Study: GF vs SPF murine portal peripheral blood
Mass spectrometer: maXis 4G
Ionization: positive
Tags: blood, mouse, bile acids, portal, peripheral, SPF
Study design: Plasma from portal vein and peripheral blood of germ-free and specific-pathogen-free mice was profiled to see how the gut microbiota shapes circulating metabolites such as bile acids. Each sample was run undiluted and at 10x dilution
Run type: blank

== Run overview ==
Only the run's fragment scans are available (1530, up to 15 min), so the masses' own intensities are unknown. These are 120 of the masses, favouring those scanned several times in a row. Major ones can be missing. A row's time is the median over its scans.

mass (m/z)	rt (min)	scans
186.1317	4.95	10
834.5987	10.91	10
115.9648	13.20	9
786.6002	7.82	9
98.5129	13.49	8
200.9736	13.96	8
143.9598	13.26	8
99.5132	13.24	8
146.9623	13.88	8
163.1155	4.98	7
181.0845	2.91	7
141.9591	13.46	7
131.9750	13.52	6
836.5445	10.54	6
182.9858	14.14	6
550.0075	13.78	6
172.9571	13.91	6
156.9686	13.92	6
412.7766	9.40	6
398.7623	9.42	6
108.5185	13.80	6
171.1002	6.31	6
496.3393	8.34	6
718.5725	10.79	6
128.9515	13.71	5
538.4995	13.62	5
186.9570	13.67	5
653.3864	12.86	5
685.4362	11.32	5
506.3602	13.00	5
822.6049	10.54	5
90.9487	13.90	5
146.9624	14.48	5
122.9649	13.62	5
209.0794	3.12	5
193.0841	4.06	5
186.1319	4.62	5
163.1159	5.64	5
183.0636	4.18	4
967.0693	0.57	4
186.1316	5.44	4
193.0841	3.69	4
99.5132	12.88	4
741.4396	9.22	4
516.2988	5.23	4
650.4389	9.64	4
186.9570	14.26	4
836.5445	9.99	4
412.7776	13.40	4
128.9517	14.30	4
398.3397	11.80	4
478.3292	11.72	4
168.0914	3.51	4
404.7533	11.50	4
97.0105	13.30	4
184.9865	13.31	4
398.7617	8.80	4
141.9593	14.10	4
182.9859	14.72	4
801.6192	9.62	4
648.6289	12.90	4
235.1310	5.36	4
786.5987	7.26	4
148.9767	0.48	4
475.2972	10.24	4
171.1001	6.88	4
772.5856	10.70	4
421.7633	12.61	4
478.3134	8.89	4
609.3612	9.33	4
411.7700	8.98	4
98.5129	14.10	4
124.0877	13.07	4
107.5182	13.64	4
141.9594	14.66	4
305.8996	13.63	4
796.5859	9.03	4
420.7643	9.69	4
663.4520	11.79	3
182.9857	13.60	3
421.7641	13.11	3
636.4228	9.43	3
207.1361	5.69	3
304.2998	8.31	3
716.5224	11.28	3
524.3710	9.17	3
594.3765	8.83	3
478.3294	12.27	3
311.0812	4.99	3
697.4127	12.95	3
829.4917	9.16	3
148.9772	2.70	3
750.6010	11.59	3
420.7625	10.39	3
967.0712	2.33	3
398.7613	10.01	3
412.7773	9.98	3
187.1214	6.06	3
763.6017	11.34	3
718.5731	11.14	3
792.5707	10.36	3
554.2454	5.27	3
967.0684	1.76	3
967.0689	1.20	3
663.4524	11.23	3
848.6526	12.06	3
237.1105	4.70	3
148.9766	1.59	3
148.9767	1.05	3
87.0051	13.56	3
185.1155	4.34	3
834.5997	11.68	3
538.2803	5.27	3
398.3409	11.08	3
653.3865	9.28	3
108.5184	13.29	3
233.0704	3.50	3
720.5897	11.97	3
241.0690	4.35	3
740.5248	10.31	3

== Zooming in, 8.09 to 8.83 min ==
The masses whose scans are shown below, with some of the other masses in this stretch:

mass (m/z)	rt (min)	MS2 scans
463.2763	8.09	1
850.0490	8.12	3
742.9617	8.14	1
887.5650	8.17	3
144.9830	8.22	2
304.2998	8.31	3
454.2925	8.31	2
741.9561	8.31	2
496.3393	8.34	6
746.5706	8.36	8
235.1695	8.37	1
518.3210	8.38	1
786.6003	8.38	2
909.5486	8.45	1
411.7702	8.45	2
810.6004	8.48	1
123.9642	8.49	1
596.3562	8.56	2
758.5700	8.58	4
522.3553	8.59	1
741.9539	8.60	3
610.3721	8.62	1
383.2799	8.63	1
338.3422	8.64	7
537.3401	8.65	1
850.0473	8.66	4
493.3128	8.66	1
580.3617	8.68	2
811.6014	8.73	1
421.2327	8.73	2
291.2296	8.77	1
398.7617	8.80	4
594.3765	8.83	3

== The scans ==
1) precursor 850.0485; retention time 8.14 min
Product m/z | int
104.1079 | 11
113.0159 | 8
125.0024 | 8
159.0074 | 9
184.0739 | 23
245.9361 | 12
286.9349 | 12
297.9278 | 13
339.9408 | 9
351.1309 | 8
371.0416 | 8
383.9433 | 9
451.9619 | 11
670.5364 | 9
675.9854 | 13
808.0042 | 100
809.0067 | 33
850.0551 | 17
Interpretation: Neutral losses: C3H6 to 808.0042.

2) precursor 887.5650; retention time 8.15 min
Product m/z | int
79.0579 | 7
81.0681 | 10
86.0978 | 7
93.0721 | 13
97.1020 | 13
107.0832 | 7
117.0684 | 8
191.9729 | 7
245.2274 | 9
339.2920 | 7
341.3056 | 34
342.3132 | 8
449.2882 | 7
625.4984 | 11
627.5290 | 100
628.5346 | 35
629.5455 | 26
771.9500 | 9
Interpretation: Probably PI 38:4, C47H83O13P, as [M+H]+.
Assigned peaks: 97.1020 C7H13+; 245.2274 C18H29+; 339.2920 C21H39O3+; 341.3056 C21H41O3+; 449.2882 C33H37O+

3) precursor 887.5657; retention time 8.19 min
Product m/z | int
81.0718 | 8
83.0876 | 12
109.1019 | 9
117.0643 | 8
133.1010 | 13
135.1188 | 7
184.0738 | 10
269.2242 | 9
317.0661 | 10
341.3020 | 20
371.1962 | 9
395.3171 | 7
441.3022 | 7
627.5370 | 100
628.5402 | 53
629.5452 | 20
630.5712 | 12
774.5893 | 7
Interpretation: Probably PI 38:4, C47H83O13P, as [M+H]+.
Assigned peaks: 109.1019 C8H13+; 133.1010 C10H13+; 395.3171 C24H43O4+; 627.5370 C41H71O4+

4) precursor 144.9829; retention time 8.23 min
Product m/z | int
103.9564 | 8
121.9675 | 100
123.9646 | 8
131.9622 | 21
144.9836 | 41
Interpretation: Likely inorganic or metal-containing ion.

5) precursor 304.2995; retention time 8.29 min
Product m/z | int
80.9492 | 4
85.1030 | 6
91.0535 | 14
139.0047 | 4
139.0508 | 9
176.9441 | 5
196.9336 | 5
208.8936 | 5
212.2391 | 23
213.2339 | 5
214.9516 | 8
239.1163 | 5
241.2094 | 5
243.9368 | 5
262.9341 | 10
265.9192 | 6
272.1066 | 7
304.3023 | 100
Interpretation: Ion formula C21H38N+; adduct and structure open.

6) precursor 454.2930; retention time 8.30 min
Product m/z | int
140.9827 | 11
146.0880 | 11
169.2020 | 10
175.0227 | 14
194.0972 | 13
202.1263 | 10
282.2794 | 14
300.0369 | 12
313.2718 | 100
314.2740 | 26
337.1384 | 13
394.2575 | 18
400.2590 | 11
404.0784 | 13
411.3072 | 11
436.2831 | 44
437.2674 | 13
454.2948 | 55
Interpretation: Ion formula C21H45NO7P+; adduct and structure open.

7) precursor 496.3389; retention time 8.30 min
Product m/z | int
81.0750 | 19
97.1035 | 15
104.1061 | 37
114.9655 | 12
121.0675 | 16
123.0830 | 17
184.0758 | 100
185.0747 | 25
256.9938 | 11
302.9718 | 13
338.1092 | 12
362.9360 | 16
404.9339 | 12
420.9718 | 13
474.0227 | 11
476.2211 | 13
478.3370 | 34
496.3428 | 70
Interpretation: Ion formula C24H51NO7P+; adduct and structure open. Some main peaks are unassigned, so the spectrum may be mixed.

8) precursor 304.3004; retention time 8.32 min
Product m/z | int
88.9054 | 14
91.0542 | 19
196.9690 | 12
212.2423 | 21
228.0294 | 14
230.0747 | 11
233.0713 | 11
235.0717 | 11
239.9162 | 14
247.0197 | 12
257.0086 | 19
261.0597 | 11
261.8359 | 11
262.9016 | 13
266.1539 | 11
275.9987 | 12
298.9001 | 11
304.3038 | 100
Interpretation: Best ion formula, uncertain: C21H38N+. Some main peaks are unassigned, so the spectrum may be mixed.

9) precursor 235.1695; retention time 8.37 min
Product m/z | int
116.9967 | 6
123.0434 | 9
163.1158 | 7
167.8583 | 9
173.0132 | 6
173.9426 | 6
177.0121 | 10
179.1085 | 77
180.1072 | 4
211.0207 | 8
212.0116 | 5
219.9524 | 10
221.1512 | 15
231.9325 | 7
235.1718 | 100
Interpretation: C15H23O2+; most likely C15H22O2 as [M+H]+. No structure assigned.
Assigned peaks: 179.1085 C11H15O2+ (C4H8 lost); 235.1718 precursor

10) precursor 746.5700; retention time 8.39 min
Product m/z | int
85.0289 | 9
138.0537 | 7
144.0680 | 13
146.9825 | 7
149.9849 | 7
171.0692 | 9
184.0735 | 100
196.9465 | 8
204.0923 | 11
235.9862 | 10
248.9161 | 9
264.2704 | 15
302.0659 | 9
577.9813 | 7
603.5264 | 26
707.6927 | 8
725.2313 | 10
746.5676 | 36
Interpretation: C41H81NO8P+; most likely C41H80NO8P as [M+H]+. No structure assigned. Class: Glycerophospholipids.
Assigned peaks: 85.0289 C4H5O2+; 184.0735 C5H15NO4P+; 264.2704 C18H34N+; 746.5676 precursor

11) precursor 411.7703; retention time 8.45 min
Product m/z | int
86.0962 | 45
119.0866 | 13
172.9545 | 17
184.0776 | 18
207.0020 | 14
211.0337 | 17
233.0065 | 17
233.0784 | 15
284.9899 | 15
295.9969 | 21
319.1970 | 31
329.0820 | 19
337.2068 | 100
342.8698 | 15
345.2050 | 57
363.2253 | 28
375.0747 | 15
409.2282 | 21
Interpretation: No confident match or formula.

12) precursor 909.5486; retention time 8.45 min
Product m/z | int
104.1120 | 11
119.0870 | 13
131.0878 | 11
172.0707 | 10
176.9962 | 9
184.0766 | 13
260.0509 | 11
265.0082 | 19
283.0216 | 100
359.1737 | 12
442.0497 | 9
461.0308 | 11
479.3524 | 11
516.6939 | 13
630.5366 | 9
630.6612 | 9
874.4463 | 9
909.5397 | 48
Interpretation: Probably PI 38:4, C47H83O13P, as [M+Na]+.
Assigned peaks: 119.0870 C9H11+; 359.1737 C17H27O8+

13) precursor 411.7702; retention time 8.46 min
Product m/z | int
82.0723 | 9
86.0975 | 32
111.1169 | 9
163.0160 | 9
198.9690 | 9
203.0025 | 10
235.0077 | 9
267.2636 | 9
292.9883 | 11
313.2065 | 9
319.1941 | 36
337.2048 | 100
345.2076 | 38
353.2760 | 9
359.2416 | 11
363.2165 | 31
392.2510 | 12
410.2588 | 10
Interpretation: No annotation.

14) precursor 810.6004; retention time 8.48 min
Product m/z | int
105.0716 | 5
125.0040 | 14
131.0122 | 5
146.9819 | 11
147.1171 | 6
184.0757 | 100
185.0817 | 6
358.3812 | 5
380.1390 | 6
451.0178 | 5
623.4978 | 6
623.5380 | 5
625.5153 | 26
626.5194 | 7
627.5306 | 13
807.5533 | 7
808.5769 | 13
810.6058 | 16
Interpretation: Ion formula C46H85NO8P+; adduct and structure open.

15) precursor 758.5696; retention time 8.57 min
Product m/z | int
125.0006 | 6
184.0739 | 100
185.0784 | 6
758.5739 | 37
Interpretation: Lipid: PC 34:2 (C42H80NO8P, [M+H]+).
Assigned peaks: 125.0006 C2H6O4P+; 184.0739 C5H15NO4P+; 758.5739 precursor

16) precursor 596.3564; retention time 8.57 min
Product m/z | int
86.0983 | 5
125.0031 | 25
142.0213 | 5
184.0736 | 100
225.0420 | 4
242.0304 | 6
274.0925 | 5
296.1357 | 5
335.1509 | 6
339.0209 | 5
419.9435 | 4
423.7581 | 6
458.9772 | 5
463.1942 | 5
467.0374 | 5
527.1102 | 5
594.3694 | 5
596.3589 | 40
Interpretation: Tentatively the lipid PC 20:1;O2 (C28H54NO10P, [M+H]+).
Assigned peaks: 184.0736 C5H15NO4P+; 225.0420 C10H9O6+; 242.0304 C9H8NO7+; 596.3589 precursor

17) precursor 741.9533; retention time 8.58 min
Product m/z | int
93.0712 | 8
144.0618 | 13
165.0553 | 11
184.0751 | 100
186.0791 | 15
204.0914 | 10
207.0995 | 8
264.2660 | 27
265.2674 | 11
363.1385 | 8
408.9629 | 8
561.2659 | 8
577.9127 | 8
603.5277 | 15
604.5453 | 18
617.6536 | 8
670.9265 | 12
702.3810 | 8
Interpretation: Not annotated.

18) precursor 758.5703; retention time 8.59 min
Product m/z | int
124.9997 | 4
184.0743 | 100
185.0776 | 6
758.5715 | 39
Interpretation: Lipid: PC 34:2 (C42H80NO8P, [M+H]+).
Assigned peaks: 124.9997 C2H6O4P+; 184.0743 C5H15NO4P+; 758.5715 precursor

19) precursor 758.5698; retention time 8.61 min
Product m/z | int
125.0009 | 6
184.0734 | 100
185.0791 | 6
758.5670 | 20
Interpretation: [M+H]+ of PC 34:2, C42H80NO8P (rule-based lipid annotation).
Assigned peaks: 125.0009 C2H6O4P+; 184.0734 C5H15NO4P+; 758.5670 precursor

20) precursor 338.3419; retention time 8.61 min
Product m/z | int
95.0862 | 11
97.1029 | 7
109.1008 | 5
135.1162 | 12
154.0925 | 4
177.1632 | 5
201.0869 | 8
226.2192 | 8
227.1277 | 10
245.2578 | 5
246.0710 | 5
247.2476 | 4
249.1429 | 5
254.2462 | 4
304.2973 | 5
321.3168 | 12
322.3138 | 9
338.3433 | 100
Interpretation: Ion formula C22H44NO+; adduct and structure open.

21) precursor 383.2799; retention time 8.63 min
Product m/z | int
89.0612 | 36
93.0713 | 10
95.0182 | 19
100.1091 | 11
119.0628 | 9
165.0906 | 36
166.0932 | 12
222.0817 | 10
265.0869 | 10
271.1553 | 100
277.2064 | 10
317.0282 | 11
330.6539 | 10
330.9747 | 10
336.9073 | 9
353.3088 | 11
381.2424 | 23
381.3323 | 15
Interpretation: Ion formula C22H39O5+; adduct and structure open.

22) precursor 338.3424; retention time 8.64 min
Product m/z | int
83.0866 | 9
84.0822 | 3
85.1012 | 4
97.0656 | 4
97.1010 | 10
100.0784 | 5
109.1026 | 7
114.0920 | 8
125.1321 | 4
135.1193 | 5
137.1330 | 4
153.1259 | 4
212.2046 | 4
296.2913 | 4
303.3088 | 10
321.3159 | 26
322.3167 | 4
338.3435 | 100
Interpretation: C22H44NO+; most likely C22H43NO as [M+H]+. No structure assigned.
Assigned peaks: 83.0866 C6H11+; 84.0822 C5H10N+; 85.1012 C6H13+; 97.0656 C6H9O+; 97.1010 C7H13+; 109.1026 C8H13+; 114.0920 C6H12NO+; 137.1330 C10H17+; 321.3159 C22H41O+ (NH3 lost); 338.3435 precursor

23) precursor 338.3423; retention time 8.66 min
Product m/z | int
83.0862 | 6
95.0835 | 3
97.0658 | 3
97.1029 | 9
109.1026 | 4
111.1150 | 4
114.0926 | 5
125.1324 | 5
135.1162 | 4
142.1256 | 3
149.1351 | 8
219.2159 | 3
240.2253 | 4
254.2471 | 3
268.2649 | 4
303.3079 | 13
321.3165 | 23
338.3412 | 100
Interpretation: Neutral losses: NH3 to 321.3165, H2O + NH3 to 303.3079.

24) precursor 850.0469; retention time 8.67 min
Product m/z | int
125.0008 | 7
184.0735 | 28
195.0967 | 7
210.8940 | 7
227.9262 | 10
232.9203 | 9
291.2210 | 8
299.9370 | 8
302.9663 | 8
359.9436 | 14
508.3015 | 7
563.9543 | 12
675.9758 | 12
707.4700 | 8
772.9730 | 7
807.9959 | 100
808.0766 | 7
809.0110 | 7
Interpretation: No annotation.

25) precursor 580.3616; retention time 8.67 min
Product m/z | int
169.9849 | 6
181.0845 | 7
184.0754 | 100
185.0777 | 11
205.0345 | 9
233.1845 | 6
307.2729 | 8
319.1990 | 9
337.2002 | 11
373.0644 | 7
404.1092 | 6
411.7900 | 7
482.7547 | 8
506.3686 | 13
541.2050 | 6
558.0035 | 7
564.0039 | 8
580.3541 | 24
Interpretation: Best ion formula, uncertain: C28H55NO9P+. Class: Glycerophospholipids.
Assigned peaks: 184.0754 C5H15NO4P+

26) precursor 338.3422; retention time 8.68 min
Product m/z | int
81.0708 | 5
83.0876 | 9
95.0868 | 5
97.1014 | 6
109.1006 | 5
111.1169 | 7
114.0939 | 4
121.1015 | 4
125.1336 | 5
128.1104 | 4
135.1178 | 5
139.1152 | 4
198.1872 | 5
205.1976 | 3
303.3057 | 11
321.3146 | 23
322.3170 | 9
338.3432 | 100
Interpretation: Ion formula C22H44NO+; adduct and structure open. This scan alone may not settle the call.

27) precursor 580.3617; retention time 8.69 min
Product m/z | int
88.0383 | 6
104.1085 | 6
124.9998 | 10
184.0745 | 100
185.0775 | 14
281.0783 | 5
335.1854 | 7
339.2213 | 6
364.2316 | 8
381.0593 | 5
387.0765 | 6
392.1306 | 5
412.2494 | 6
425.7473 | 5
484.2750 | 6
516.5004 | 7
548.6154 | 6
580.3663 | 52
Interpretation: Probably PC 20:1;O, C28H54NO9P, as [M+H]+.
Assigned peaks: 104.1085 C5H14NO+; 124.9998 C2H6O4P+; 184.0745 C5H15NO4P+; 412.2494 C18H39NO7P+ (C10H16O2 lost); 580.3663 precursor

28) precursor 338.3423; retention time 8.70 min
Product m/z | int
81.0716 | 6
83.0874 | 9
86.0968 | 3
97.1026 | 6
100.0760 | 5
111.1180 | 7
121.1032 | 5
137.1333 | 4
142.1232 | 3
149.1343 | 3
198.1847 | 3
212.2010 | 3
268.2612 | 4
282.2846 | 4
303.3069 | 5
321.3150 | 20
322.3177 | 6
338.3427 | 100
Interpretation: Ion formula C22H44NO+; adduct and structure open. This scan alone may not settle the call.

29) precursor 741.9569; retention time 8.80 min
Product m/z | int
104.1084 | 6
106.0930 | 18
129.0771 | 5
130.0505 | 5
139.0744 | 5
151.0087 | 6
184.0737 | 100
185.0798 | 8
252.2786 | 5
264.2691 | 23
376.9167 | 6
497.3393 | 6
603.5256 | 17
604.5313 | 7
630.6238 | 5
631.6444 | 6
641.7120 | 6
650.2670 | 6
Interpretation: Not annotated.

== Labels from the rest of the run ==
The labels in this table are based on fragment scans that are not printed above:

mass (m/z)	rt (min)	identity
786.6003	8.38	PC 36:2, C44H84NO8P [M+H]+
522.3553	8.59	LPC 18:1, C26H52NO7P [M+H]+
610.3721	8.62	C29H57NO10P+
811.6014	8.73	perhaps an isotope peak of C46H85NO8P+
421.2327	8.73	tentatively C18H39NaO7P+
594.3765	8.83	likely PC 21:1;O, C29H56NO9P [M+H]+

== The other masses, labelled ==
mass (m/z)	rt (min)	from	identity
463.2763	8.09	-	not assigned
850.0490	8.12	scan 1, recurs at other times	not assigned (perhaps background, or a peak's tail)
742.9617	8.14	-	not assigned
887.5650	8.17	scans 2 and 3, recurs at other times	likely PI 38:4, C47H83O13P [M+H]+ (perhaps background, or a peak's tail)
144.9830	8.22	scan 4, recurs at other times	probably an inorganic or metal-containing ion (perhaps background, or a peak's tail)
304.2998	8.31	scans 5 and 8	probably C21H38N+
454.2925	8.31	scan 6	probably C21H45NO7P+
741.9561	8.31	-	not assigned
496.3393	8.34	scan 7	probably C24H51NO7P+ (the spectrum may be mixed)
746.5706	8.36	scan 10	probably C41H80NO8P [M+H]+
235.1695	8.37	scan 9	probably C15H22O2 [M+H]+
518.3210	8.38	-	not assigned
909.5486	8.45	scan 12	likely PI 38:4, C47H83O13P [M+Na]+
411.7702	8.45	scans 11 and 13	not assigned
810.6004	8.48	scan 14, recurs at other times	probably C46H85NO8P+ (perhaps background, or a peak's tail)
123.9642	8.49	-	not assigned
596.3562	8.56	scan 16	tentatively PC 20:1;O2, C28H54NO10P [M+H]+
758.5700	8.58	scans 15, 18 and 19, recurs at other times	PC 34:2, C42H80NO8P [M+H]+ (perhaps background, or a peak's tail)
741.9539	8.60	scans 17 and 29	not assigned
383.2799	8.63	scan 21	probably C22H39O5+
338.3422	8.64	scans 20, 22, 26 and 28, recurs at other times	probably C22H43NO [M+H]+ (perhaps background, or a peak's tail)
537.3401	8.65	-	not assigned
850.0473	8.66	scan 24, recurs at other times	not assigned (perhaps background, or a peak's tail)
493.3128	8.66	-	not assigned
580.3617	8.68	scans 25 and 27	likely PC 20:1;O, C28H54NO9P [M+H]+
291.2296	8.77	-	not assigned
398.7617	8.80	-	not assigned